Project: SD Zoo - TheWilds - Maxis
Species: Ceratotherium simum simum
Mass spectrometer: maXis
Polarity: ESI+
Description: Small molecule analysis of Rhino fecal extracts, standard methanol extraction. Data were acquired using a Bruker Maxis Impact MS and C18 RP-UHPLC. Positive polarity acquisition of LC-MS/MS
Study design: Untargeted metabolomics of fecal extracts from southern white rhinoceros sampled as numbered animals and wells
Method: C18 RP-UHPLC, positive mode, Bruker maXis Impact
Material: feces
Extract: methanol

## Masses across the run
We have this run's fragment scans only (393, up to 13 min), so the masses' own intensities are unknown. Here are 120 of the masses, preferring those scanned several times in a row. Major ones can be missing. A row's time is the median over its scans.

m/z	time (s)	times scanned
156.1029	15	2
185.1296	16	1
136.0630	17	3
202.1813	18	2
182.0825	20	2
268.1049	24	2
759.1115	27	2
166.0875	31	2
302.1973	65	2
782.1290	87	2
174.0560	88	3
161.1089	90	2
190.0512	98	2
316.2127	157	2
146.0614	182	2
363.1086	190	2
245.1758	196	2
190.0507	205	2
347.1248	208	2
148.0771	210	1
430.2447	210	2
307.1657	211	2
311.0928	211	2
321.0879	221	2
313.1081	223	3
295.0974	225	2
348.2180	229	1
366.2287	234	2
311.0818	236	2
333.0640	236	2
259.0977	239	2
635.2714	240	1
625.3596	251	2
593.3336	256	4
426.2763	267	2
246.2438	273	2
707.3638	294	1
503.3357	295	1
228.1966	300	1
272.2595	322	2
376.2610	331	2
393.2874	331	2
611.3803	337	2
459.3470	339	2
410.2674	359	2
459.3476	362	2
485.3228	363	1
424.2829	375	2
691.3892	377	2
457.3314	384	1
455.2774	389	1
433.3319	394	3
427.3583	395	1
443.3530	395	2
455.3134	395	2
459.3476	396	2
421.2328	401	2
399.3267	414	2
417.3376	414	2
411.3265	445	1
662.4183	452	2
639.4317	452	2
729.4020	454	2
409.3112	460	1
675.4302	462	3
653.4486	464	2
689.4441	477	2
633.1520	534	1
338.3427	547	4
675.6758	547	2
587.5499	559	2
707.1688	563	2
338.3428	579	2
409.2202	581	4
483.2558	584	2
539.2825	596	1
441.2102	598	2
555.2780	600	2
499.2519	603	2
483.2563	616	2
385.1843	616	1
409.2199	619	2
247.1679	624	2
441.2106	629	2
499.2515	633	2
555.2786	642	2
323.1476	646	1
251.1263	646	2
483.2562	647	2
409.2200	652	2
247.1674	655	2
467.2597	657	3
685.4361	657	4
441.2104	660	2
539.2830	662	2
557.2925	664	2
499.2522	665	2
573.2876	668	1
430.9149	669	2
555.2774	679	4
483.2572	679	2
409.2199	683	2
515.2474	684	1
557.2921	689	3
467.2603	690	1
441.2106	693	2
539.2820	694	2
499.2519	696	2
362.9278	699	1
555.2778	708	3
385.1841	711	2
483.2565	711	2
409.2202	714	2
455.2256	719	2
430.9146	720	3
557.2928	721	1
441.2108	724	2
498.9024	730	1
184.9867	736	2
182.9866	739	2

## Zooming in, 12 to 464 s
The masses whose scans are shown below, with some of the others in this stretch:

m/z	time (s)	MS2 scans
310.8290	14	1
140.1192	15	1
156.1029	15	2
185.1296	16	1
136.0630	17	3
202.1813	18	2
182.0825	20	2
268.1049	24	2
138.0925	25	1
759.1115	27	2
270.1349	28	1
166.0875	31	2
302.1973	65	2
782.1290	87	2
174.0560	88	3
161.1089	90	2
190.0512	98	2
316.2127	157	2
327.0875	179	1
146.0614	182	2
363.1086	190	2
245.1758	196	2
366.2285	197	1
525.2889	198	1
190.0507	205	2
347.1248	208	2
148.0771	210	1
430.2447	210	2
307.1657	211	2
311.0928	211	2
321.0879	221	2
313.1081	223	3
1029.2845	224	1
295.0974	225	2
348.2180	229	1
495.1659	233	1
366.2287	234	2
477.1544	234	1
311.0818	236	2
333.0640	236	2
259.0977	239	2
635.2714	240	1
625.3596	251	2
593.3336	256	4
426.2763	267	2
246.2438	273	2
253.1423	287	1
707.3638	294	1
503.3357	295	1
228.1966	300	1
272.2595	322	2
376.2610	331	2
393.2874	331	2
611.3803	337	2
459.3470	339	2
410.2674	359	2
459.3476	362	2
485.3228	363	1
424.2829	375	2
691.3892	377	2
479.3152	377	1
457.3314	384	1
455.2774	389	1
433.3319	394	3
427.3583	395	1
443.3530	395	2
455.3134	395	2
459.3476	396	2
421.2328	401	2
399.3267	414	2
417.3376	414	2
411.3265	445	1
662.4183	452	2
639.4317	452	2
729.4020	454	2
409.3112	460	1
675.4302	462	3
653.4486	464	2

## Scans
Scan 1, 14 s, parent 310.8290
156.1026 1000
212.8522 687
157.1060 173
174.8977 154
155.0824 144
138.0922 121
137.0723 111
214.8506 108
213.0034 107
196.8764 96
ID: Likely inorganic or metal-containing ion. A better scan would help confirm this. Estimated probability 0.78.

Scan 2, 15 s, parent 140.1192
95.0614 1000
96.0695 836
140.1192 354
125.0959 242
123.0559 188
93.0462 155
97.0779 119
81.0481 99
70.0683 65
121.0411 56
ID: Likely formula C7H13N3 ([M+H]+, ion C7H14N3+). Estimated probability 0.84.
Peak formulas, by exact mass: 95.0614 C5H7N2+ | 97.0779 C5H9N2+ | 140.1192 C7H14N3+ precursor
Structure candidates for C7H13N3 [M+H]+, most likely first: 3-(3-methylimidazol-4-yl)propan-1-amine, Cn1cncc1CCCN, p=7% | N-methyl-2-(3-methylimidazol-4-yl)ethanamine, CNCCc1cncn1C, p=4% | 1-(3-methylimidazol-4-yl)propan-2-amine, CC(N)Cc1cncn1C, p=4% | something else, p=85%

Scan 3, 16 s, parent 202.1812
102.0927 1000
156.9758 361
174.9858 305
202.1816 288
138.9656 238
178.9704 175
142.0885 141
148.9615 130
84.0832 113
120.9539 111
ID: Tentatively 4-Hydroxy-1-(2-hydroxyethyl)-2,2,6,6-tetramethylpiperidine, CC1(C)CC(O)CC(C)(C)N1CCO or a related isomer (C11H23NO2, [M+H]+). Some main peaks are unassigned, so the spectrum may be mixed.

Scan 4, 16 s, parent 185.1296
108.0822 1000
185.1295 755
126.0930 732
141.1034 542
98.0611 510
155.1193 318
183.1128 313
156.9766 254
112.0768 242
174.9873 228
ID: Likely formula C9H16N2O2 ([M+H]+, ion C9H17N2O2+). Estimated probability 0.77.
Peak formulas, by exact mass: 98.0611 C5H8NO+ | 108.0822 C7H10N+ | 112.0768 C6H10NO+ | 126.0930 C7H12NO+ | 141.1034 C7H13N2O+ | 155.1193 C8H15N2O+ | 185.1295 C9H17N2O2+ precursor

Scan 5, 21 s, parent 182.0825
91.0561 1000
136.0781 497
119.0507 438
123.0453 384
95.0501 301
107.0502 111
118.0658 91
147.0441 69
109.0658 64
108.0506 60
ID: [M+H]+ of C9H11NO3, probably Tyrosine, NC(Cc1ccc(O)cc1)C(=O)O. Estimated probability 0.88.
Peak formulas, by exact mass: 91.0561 C7H7+ benzyl/tropylium | 95.0501 C6H7O+ (piece *c1ccc(O)cc1) | 107.0502 C7H7O+ hydroxybenzyl | 109.0658 C7H9O+ (piece *Cc1ccc(O)cc1) | 118.0658 C8H8N+ | 119.0507 C8H7O+ | 136.0781 C8H10NO+ tyrosine immonium | 147.0441 C9H7O2+
Structure candidates for C9H11NO3 [M+H]+, most likely first: Tyrosine, NC(Cc1ccc(O)cc1)C(=O)O, p=88% | something else, p=12%

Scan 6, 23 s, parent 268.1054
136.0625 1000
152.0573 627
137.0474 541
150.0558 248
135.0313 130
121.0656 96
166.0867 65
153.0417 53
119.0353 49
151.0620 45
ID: Tentatively Adenosine, Nc1ncnc2c1ncn2C1OC(CO)C(O)C1O (C10H13N5O4, [M+H]+). Estimated probability 0.64.
Peak formulas, by exact mass: 135.0313 C5H3N4O+ | 136.0625 C5H6N5+ | 137.0474 C5H5N4O+ | 150.0558 C8H8NO2+ | 152.0573 C5H6N5O+ | 153.0417 C5H5N4O2+
Structure candidates for C10H13N5O4 [M+H]+, most likely first: Adenosine, Nc1ncnc2c1ncn2C1OC(CO)C(O)C1O, p=64% | 2'-Deoxyguanosine, N=c1nc(O)c2ncn(C3CC(O)C(CO)O3)c2[nH]1, p=3% | something else, p=33%

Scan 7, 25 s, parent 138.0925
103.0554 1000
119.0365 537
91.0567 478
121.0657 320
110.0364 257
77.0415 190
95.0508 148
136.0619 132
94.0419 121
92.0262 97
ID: The ion is C8H12NO+. A better scan would help confirm this. Estimated probability 0.90.
Peak formulas, by exact mass: 91.0567 C7H7+ | 95.0508 C6H7O+ | 103.0554 C8H7+ | 121.0657 C8H9O+

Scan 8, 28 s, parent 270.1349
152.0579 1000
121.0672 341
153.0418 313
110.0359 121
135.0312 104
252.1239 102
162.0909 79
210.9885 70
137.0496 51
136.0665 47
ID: Tentative composition C13H20NO5+. A better scan would help confirm this. Estimated probability 0.77.
Peak formulas, by exact mass: 121.0672 C8H9O+ | 135.0312 C4H7O5+ | 152.0579 C4H10NO5+ | 252.1239 C13H18NO4+

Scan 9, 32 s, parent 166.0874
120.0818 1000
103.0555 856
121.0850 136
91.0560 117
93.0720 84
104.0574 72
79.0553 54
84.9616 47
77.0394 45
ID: Tentative composition C9H12NO2+. A better scan would help confirm this. Estimated probability 0.70.
Peak formulas, by exact mass: 77.0394 C6H5+ | 79.0553 C6H7+ | 91.0560 C7H7+ | 93.0720 C7H9+ | 103.0555 C8H7+ | 120.0818 C8H10N+
Structure candidates for C9H11NO2 [M+H]+, most likely first: Phenylalanine, NC(Cc1ccccc1)C(=O)O, p=43% | something else, p=57%

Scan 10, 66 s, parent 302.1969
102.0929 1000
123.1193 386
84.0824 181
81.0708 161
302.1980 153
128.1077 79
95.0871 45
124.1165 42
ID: Tentatively CC1(C)CC(OC(=O)CCC(=O)O)CC(C)(C)N1CCO (C15H27NO5, [M+H]+). A better scan would help confirm this. Estimated probability 0.54.
Peak formulas, by exact mass: 81.0708 C6H9+ | 84.0824 C5H10N+ | 95.0871 C7H11+ | 102.0929 C5H12NO+ | 123.1193 C9H15+ | 128.1077 C7H14NO+ | 302.1980 C15H28NO5+ precursor
Structure candidates for C15H27NO5 [M+H]+, most likely first: CC1(C)CC(OC(=O)CCC(=O)O)CC(C)(C)N1CCO, p=54% | CC1(C)CC(O)CC(C)(C)N1CCOC(=O)CCC(=O)O, p=4% | CCON1C(C)(C)CC(OC(=O)CCC(=O)O)CC1(C)C, p=3% | CC(O)N1C(C)(C)CC(OC(=O)CCC(=O)O)CC1(C)C, p=3% | something else, p=36%

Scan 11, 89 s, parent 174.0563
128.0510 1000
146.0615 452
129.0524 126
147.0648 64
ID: Tentatively 2-quinolinecarboxylic acid, O=C(O)c1ccc2ccccc2n1 (C10H7NO2, [M+H]+). Estimated probability 0.64.
Peak formulas, by exact mass: 128.0510 C9H6N+ | 146.0615 C9H8NO+
Structure candidates for C10H7NO2 [M+H]+, most likely first: 2-quinolinecarboxylic acid, O=C(O)c1ccc2ccccc2n1, p=64% | something else, p=36%

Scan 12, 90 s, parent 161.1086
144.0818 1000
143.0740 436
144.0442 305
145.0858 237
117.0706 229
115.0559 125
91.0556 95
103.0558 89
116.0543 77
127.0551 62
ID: [M+H]+ of C10H12N2, probably Tryptamine, NCCc1c[nH]c2ccccc12. Estimated probability 0.82. Class: Indoles and derivatives.
Peak formulas, by exact mass: 91.0556 C7H7+ | 103.0558 C8H7+ | 115.0559 C9H7+ | 117.0706 C9H9+ | 144.0818 C10H10N+
Structure candidates for C10H12N2 [M+H]+, most likely first: Tryptamine, NCCc1c[nH]c2ccccc12, p=82% | something else, p=18%

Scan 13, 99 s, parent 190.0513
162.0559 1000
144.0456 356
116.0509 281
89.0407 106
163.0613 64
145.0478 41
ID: [M+H]+ of C10H7NO3; probably Kynurenic acid, O=C(O)c1cc(=O)c2ccccc2[nH]1 or a near isomer. Estimated probability 0.75.
Peak formulas, by exact mass: 89.0407 C7H5+ | 116.0509 C8H6N+ | 144.0456 C9H6NO+ | 162.0559 C9H8NO2+
Structure candidates for C10H7NO3 [M+H]+, most likely first: Kynurenic acid, O=C(O)c1cc(=O)c2ccccc2[nH]1, p=44% | something else, p=56%

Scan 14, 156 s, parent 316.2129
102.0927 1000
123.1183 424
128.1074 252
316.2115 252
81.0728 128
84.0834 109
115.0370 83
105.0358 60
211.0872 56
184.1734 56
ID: Likely formula C16H29NO5 ([M+H]+, ion C16H30NO5+). Estimated probability 0.90.
Peak formulas, by exact mass: 84.0834 C5H10N+ | 102.0927 C5H12NO+ | 105.0358 C7H5O+ | 123.1183 C9H15+ | 128.1074 C7H14NO+ | 184.1734 C11H22NO+ | 316.2115 C16H30NO5+ precursor
Structure candidates for C16H29NO5 [M+H]+, most likely first: COC(=O)CCC(=O)OCCN1C(C)(C)CC(O)CC1(C)C, p=11% | CC1(C)CC(OC(=O)CCCC(=O)O)CC(C)(C)N1CCO (in silico), p=3% | COC(=O)CCC(=O)OC1CC(C)(C)N(CCO)C(C)(C)C1 (in silico), p=3% | something else, p=83%

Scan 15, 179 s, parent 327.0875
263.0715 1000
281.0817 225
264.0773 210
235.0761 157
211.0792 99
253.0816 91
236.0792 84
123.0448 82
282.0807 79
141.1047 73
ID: Likely formula C18H14O6 ([M+H]+, ion C18H15O6+). Estimated probability 0.82.
Peak formulas, by exact mass: 211.0792 C14H11O2+ | 235.0761 C16H11O2+ | 263.0715 C17H11O3+ | 281.0817 C17H13O4+

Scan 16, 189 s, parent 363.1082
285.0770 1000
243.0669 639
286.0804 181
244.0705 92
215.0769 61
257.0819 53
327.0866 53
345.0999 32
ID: Likely formula C18H18O8 ([M+H]+, ion C18H19O8+). Estimated probability 0.85.
Peak formulas, by exact mass: 243.0669 C14H11O4+ | 257.0819 C15H13O4+ | 285.0770 C16H13O5+ | 327.0866 C18H15O6+

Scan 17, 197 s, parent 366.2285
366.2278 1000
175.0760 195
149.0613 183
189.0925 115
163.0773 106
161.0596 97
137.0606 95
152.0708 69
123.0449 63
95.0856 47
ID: Likely formula C20H31NO5 ([M+H]+, ion C20H32NO5+). Estimated probability 0.80.
Peak formulas, by exact mass: 95.0856 C7H11+ | 137.0606 C8H9O2+ | 149.0613 C9H9O2+ | 152.0708 C8H10NO2+ | 161.0596 C10H9O2+ | 163.0773 C10H11O2+ | 175.0760 C11H11O2+ | 189.0925 C12H13O2+ | 366.2278 C20H32NO5+ precursor

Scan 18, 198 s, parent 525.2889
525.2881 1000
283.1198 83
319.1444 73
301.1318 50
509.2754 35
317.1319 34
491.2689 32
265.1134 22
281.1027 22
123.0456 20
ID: Tentative composition C22H46NaO12+. Another ion of the same compound would help confirm this.

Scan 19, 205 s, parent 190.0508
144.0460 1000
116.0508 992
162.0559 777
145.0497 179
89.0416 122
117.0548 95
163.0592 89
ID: [M+H]+ of C10H7NO3, probably Kynurenic acid, O=C(O)c1cc(=O)c2ccccc2[nH]1. Estimated probability 0.77.
Peak formulas, by exact mass: 116.0508 C8H6N+ | 144.0460 C9H6NO+ | 162.0559 C9H8NO2+
Structure candidates for C10H7NO3 [M+H]+, most likely first: Kynurenic acid, O=C(O)c1cc(=O)c2ccccc2[nH]1, p=77% | something else, p=23%

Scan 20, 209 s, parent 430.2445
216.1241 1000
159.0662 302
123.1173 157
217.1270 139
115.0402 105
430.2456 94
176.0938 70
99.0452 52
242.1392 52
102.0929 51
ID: [M+H]+ of C21H35NO8, probably COC(=O)CCC(=O)OCCN1C(C)(C)CC(OC(=O)CCC(=O)OC)CC1(C)C. Estimated probability 0.78.
Peak formulas, by exact mass: 99.0452 C5H7O2+ | 102.0929 C5H12NO+ | 115.0402 C5H7O3+ (piece *C(=O)CCC(=O)OC) | 123.1173 C9H15+ | 159.0662 C7H11O4+ (piece *CCOC(=O)CCC(=O)OC) | 176.0938 C7H14NO4+ | 216.1241 C10H18NO4+ | 242.1392 C12H20NO4+ | 430.2456 C21H36NO8+ precursor
Structure candidates for C21H35NO8 [M+H]+, most likely first: COC(=O)CCC(=O)OCCN1C(C)(C)CC(OC(=O)CCC(=O)OC)CC1(C)C, p=78% | something else, p=22%

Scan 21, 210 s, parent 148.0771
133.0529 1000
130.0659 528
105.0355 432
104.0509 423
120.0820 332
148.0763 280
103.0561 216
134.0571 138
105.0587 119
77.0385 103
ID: Tentatively 3-methyl-2-oxindole, CC1C(O)=Nc2ccccc21 (C9H9NO, [M+H]+). Estimated probability 0.64.
Peak formulas, by exact mass: 77.0385 C6H5+ | 103.0561 C8H7+ | 104.0509 C7H6N+ | 105.0355 C7H5O+ | 120.0820 C8H10N+ | 130.0659 C9H8N+ | 148.0763 C9H10NO+ precursor
Structure candidates for C9H9NO [M+H]+, most likely first: 3-methyl-2-oxindole, CC1C(O)=Nc2ccccc21, p=64% | 2-methyl-1H-indol-3-ol, Cc1[nH]c2ccccc2c1O, p=6% | something else, p=30%

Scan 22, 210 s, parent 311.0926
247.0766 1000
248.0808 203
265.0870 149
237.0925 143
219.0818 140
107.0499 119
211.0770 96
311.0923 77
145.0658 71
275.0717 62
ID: Likely formula C18H14O5 ([M+H]+, ion C18H15O5+). Estimated probability 0.88.
Peak formulas, by exact mass: 107.0499 C7H7O+ | 145.0658 C10H9O+ | 211.0770 C14H11O2+ | 219.0818 C16H11O+ | 237.0925 C16H13O2+ | 247.0766 C17H11O2+ | 265.0870 C17H13O3+ | 275.0717 C18H11O3+ | 311.0923 C18H15O5+ precursor

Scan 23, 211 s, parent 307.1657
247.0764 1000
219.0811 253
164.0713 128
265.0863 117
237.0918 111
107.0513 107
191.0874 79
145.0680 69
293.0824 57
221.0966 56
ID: The ion is C16H23N2O4+. A better scan would help confirm this. Some main peaks are unassigned, so the spectrum may be mixed.

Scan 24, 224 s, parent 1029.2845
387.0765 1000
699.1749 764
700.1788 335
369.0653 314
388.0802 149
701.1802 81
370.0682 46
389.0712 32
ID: Likely formula C46H54O25 ([M+Na]+, ion C46H54NaO25+). Another ion of the same compound would help confirm this. Estimated probability 0.80.

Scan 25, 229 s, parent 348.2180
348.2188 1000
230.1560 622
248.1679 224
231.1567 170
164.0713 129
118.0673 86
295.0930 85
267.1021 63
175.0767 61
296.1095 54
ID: Likely formula C20H29NO4 ([M+H]+, ion C20H30NO4+). Estimated probability 0.71.
Peak formulas, by exact mass: 118.0673 C8H8N+ | 164.0713 C9H10NO2+ | 175.0767 C11H11O2+ | 230.1560 C15H20NO+ | 248.1679 C15H22NO2+ | 348.2188 C20H30NO4+ precursor

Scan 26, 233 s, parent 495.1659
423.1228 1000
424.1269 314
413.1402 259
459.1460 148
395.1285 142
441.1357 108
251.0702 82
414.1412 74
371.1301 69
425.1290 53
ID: Tentative composition C27H27O9+. Estimated probability 0.52.
Peak formulas, by exact mass: 251.0702 C16H11O3+ | 371.1301 C24H19O4+ | 395.1285 C26H19O4+ | 413.1402 C26H21O5+ | 423.1228 C27H19O5+ | 441.1357 C27H21O6+ | 459.1460 C27H23O7+

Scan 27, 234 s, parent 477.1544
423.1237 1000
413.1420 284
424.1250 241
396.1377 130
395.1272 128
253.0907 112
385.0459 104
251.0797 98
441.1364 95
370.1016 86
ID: Likely formula C27H24O8 ([M+H]+, ion C27H25O8+). A better scan would help confirm this. Estimated probability 0.82.
Peak formulas, by exact mass: 251.0797 C9H15O8+ | 253.0907 C16H13O3+ | 395.1272 C26H19O4+ | 413.1420 C26H21O5+ | 423.1237 C27H19O5+ | 441.1364 C27H21O6+

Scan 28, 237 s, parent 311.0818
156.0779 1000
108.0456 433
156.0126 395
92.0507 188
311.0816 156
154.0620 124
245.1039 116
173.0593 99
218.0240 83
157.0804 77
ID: [M+H]+ of C12H14N4O4S, probably Sulfadimethoxine, COc1cc(NS(=O)(=O)c2ccc(N)cc2)nc(OC)n1. Estimated probability 0.79. Class: Benzene and substituted derivatives.
Peak formulas, by exact mass: 92.0507 C6H6N+ (piece *c1ccc(N)cc1) | 108.0456 C6H6NO+ | 154.0620 C6H8N3O2+ (piece *Nc1cc(OC)nc(OC)n1) | 156.0126 C6H6NO2S+ (piece *S(=O)(=O)c1ccc(N)cc1) | 156.0779 C6H10N3O2+ (piece *Nc1cc(OC)nc(OC)n1) | 245.1039 C12H13N4O2+ | 311.0816 C12H15N4O4S+ precursor
Structure candidates for C12H14N4O4S [M+H]+, most likely first: Sulfadimethoxine, COc1cc(NS(=O)(=O)c2ccc(N)cc2)nc(OC)n1, p=79% | sulphamoprine, COc1cc(OC)nc(NS(=O)(=O)c2ccc(N)cc2)n1, p=9% | Sulfadoxine, COc1ncnc(NS(=O)(=O)c2ccc(N)cc2)c1OC, p=5% | something else, p=7%

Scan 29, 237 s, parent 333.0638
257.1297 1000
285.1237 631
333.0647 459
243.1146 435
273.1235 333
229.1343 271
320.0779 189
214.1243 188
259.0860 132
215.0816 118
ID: Comes out with scan 28, and the two masses fit one molecule, C12H14N4O4S, as [M+H]+ there and [M+Na]+ here. The ion is then C12H14N4NaO4S+.

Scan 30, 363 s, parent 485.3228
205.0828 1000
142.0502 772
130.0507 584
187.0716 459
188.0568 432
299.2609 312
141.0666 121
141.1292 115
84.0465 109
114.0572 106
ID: Likely formula C25H44N2O7 ([M+H]+, ion C25H45N2O7+). Estimated probability 0.98.
Peak formulas, by exact mass: 84.0465 C4H6NO+ | 114.0572 C5H8NO2+ | 130.0507 C5H8NO3+ | 141.0666 C6H9N2O2+ | 141.1292 C9H17O+ | 142.0502 C6H8NO3+ | 187.0716 C7H11N2O4+ | 188.0568 C7H10NO5+ | 205.0828 C7H13N2O5+ | 299.2609 C18H35O3+

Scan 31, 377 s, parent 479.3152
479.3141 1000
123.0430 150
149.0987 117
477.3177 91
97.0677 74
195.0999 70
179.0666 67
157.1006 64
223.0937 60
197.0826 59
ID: The ion is C29H44NaO4+. Another ion of the same compound would help confirm this. Estimated probability 0.93.
Peak formulas, by exact mass: 149.0987 C10H13O+ | 195.0999 C9H16NaO3+ | 223.0937 C10H16NaO4+ | 479.3141 C29H44NaO4+ precursor

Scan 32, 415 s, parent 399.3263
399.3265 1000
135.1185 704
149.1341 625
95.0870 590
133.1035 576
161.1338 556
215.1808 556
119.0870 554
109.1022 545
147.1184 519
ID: The ion is C27H43O2+. Estimated probability 1.00.
Peak formulas, by exact mass: 95.0870 C7H11+ | 109.1022 C8H13+ | 119.0870 C9H11+ | 133.1035 C10H13+ | 135.1185 C10H15+ | 147.1184 C11H15+ | 149.1341 C11H17+ | 161.1338 C12H17+ | 215.1808 C16H23+ | 399.3265 C27H43O2+ precursor

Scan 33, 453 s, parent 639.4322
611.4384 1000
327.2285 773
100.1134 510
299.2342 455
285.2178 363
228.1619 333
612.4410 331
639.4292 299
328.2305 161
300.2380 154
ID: Likely formula C33H58N4O8 ([M+H]+, ion C33H59N4O8+). Estimated probability 1.00.
Peak formulas, by exact mass: 100.1134 C6H14N+ | 228.1619 C12H22NO3+ | 285.2178 C15H29N2O3+ | 299.2342 C16H31N2O3+ | 611.4384 C32H59N4O7+
Structure candidates for C33H58N4O8 [M+H]+, most likely first: Sporidesmolide-I, CC(C)CC1N=C(O)C(C(C)C)N=C(O)C(C(C)C)OC(=O)C(CC(C)C)N(C)C(=O)C(C(C)C)N=C(O)C(C(C)C)OC1=O, p=23% | CC(C)CC1NC(=O)C(C(C)C)NC(=O)CC(C)COC(=O)C(CC(C)C)N(C)C(=O)C(C(C)C)NC(=O)C(C(C)C)OC1=O, p=22% | something else, p=55%

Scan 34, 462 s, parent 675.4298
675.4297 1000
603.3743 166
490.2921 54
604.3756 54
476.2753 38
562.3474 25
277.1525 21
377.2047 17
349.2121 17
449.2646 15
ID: Likely formula C34H60N4O8 ([M+Na]+, ion C34H60N4NaO8+). Estimated probability 0.97.
Structure candidates for C34H60N4O8 [M+Na]+, most likely first: CC(C)CC1NC(=O)C(C(C)C)NC(=O)C(C(C)C)OC(=O)C(CC(C)C)N(C)C(=O)C(C(C)C)NC(=O)C(CC(C)C)OC1=O, p=6% | Sporidesmolide II, CCC(C)C1N=C(O)C(C(C)C)OC(=O)C(CC(C)C)N(C)C(=O)C(C(C)C)N=C(O)C(C(C)C)OC(=O)C(CC(C)C)N=C1O, p=5% | CC(C)CC1C(=O)OC(C(C)C)C(=O)NC(C(C)C)C(=O)N(C)C(CC(C)C)C(=O)OC(C(C)C)C(=O)NC(C(C)C)C(=O)N1C (in silico), p=4% | CCC(C)C1C(=O)OC(C(C)C)C(=O)NC(C(C)C)C(=O)N(C)C(CC(C)C)C(=O)OC(C(C)C)C(=O)NC(C(C)C)C(=O)N1C (in silico), p=3% | something else, p=82%

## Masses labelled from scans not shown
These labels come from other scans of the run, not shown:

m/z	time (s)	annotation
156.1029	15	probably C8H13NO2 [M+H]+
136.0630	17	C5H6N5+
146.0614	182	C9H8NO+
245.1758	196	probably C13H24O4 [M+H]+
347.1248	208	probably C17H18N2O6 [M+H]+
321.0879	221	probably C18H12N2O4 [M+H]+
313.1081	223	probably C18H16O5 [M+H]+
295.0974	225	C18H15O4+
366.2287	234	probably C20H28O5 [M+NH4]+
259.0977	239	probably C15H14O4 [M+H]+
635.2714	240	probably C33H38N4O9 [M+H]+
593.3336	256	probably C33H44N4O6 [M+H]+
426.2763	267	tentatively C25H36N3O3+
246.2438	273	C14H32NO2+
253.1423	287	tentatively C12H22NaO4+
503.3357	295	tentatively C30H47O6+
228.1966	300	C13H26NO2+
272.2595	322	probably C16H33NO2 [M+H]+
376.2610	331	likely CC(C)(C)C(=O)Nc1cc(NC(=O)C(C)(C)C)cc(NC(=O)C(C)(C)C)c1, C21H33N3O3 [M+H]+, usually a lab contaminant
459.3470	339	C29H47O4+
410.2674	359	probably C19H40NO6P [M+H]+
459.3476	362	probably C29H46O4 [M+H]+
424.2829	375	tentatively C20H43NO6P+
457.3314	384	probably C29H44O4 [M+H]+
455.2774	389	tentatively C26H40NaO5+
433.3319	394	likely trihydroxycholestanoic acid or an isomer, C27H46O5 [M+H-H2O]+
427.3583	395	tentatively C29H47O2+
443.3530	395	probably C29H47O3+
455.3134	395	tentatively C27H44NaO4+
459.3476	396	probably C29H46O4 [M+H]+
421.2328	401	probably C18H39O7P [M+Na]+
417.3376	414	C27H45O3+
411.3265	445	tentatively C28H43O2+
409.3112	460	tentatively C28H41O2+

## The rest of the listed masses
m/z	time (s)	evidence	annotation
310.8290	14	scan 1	probably an inorganic or metal-containing ion
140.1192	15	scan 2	probably C7H13N3 [M+H]+
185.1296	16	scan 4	probably C9H16N2O2 [M+H]+
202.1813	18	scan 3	tentatively 4-Hydroxy-1-(2-hydroxyethyl)-2,2,6,6-tetramethylpiperidine or an isomer, C11H23NO2 [M+H]+ (the spectrum may be mixed), usually a lab contaminant
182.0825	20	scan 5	likely Tyrosine, C9H11NO3 [M+H]+
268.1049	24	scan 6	tentatively Adenosine, C10H13N5O4 [M+H]+
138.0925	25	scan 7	probably C8H12NO+
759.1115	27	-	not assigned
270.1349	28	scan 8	tentatively C13H20NO5+
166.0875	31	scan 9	tentatively C9H12NO2+
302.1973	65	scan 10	tentatively CC1(C)CC(OC(=O)CCC(=O)O)CC(C)(C)N1CCO, C15H27NO5 [M+H]+, usually a lab contaminant
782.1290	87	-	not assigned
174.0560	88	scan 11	tentatively 2-quinolinecarboxylic acid, C10H7NO2 [M+H]+
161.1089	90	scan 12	likely Tryptamine, C10H12N2 [M+H]+
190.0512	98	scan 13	likely Kynurenic acid or an isomer, C10H7NO3 [M+H]+
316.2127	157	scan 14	probably C16H29NO5 [M+H]+
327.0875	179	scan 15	probably C18H14O6 [M+H]+
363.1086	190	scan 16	probably C18H18O8 [M+H]+
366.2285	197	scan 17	probably C20H31NO5 [M+H]+
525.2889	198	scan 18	tentatively C22H46NaO12+
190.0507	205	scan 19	likely Kynurenic acid, C10H7NO3 [M+H]+
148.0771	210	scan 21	tentatively 3-methyl-2-oxindole, C9H9NO [M+H]+
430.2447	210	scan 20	likely COC(=O)CCC(=O)OCCN1C(C)(C)CC(OC(=O)CCC(=O)OC)CC1(C)C, C21H35NO8 [M+H]+, usually a lab contaminant
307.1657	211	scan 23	probably C16H23N2O4+ (the spectrum may be mixed)
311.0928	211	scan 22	probably C18H14O5 [M+H]+
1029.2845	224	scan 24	probably C46H54O25 [M+Na]+
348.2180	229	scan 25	probably C20H29NO4 [M+H]+
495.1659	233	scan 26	tentatively C27H27O9+
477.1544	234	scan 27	probably C27H24O8 [M+H]+
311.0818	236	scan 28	likely Sulfadimethoxine, C12H14N4O4S [M+H]+, often an added standard
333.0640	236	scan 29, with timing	probably [M+Na]+ of the molecule that gives 311.0818 (likely Sulfadimethoxine), often an added standard
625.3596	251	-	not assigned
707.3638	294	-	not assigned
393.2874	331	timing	probably [M+NH4]+ of the molecule that gives 376.2610 (C21H33N3O3), usually a lab contaminant
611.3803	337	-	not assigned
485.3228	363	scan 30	probably C25H44N2O7 [M+H]+
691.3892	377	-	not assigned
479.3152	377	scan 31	probably C29H44NaO4+
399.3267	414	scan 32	C27H43O2+
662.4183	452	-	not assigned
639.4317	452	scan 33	probably C33H58N4O8 [M+H]+
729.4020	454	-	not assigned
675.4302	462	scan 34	probably C34H60N4O8 [M+Na]+
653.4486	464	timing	probably [M+H]+ of the molecule that gives 675.4302 (C34H60N4O8)

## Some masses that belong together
- At 236 s, 2 masses probably come from one molecule, likely Sulfadimethoxine (C12H14N4O4S), often an added standard: 311.0818 [M+H]+ and 333.0640 [M+Na]+.
- At 331 s, 2 masses probably come from one molecule, likely CC(C)(C)C(=O)Nc1cc(NC(=O)C(C)(C)C)cc(NC(=O)C(C)(C)C)c1 (C21H33N3O3), usually a lab contaminant: 376.2610 [M+H]+ and 393.2874 [M+NH4]+.
- At 462 s, 2 masses probably come from one molecule, C34H60N4O8: 675.4302 [M+Na]+ and 653.4486 [M+H]+.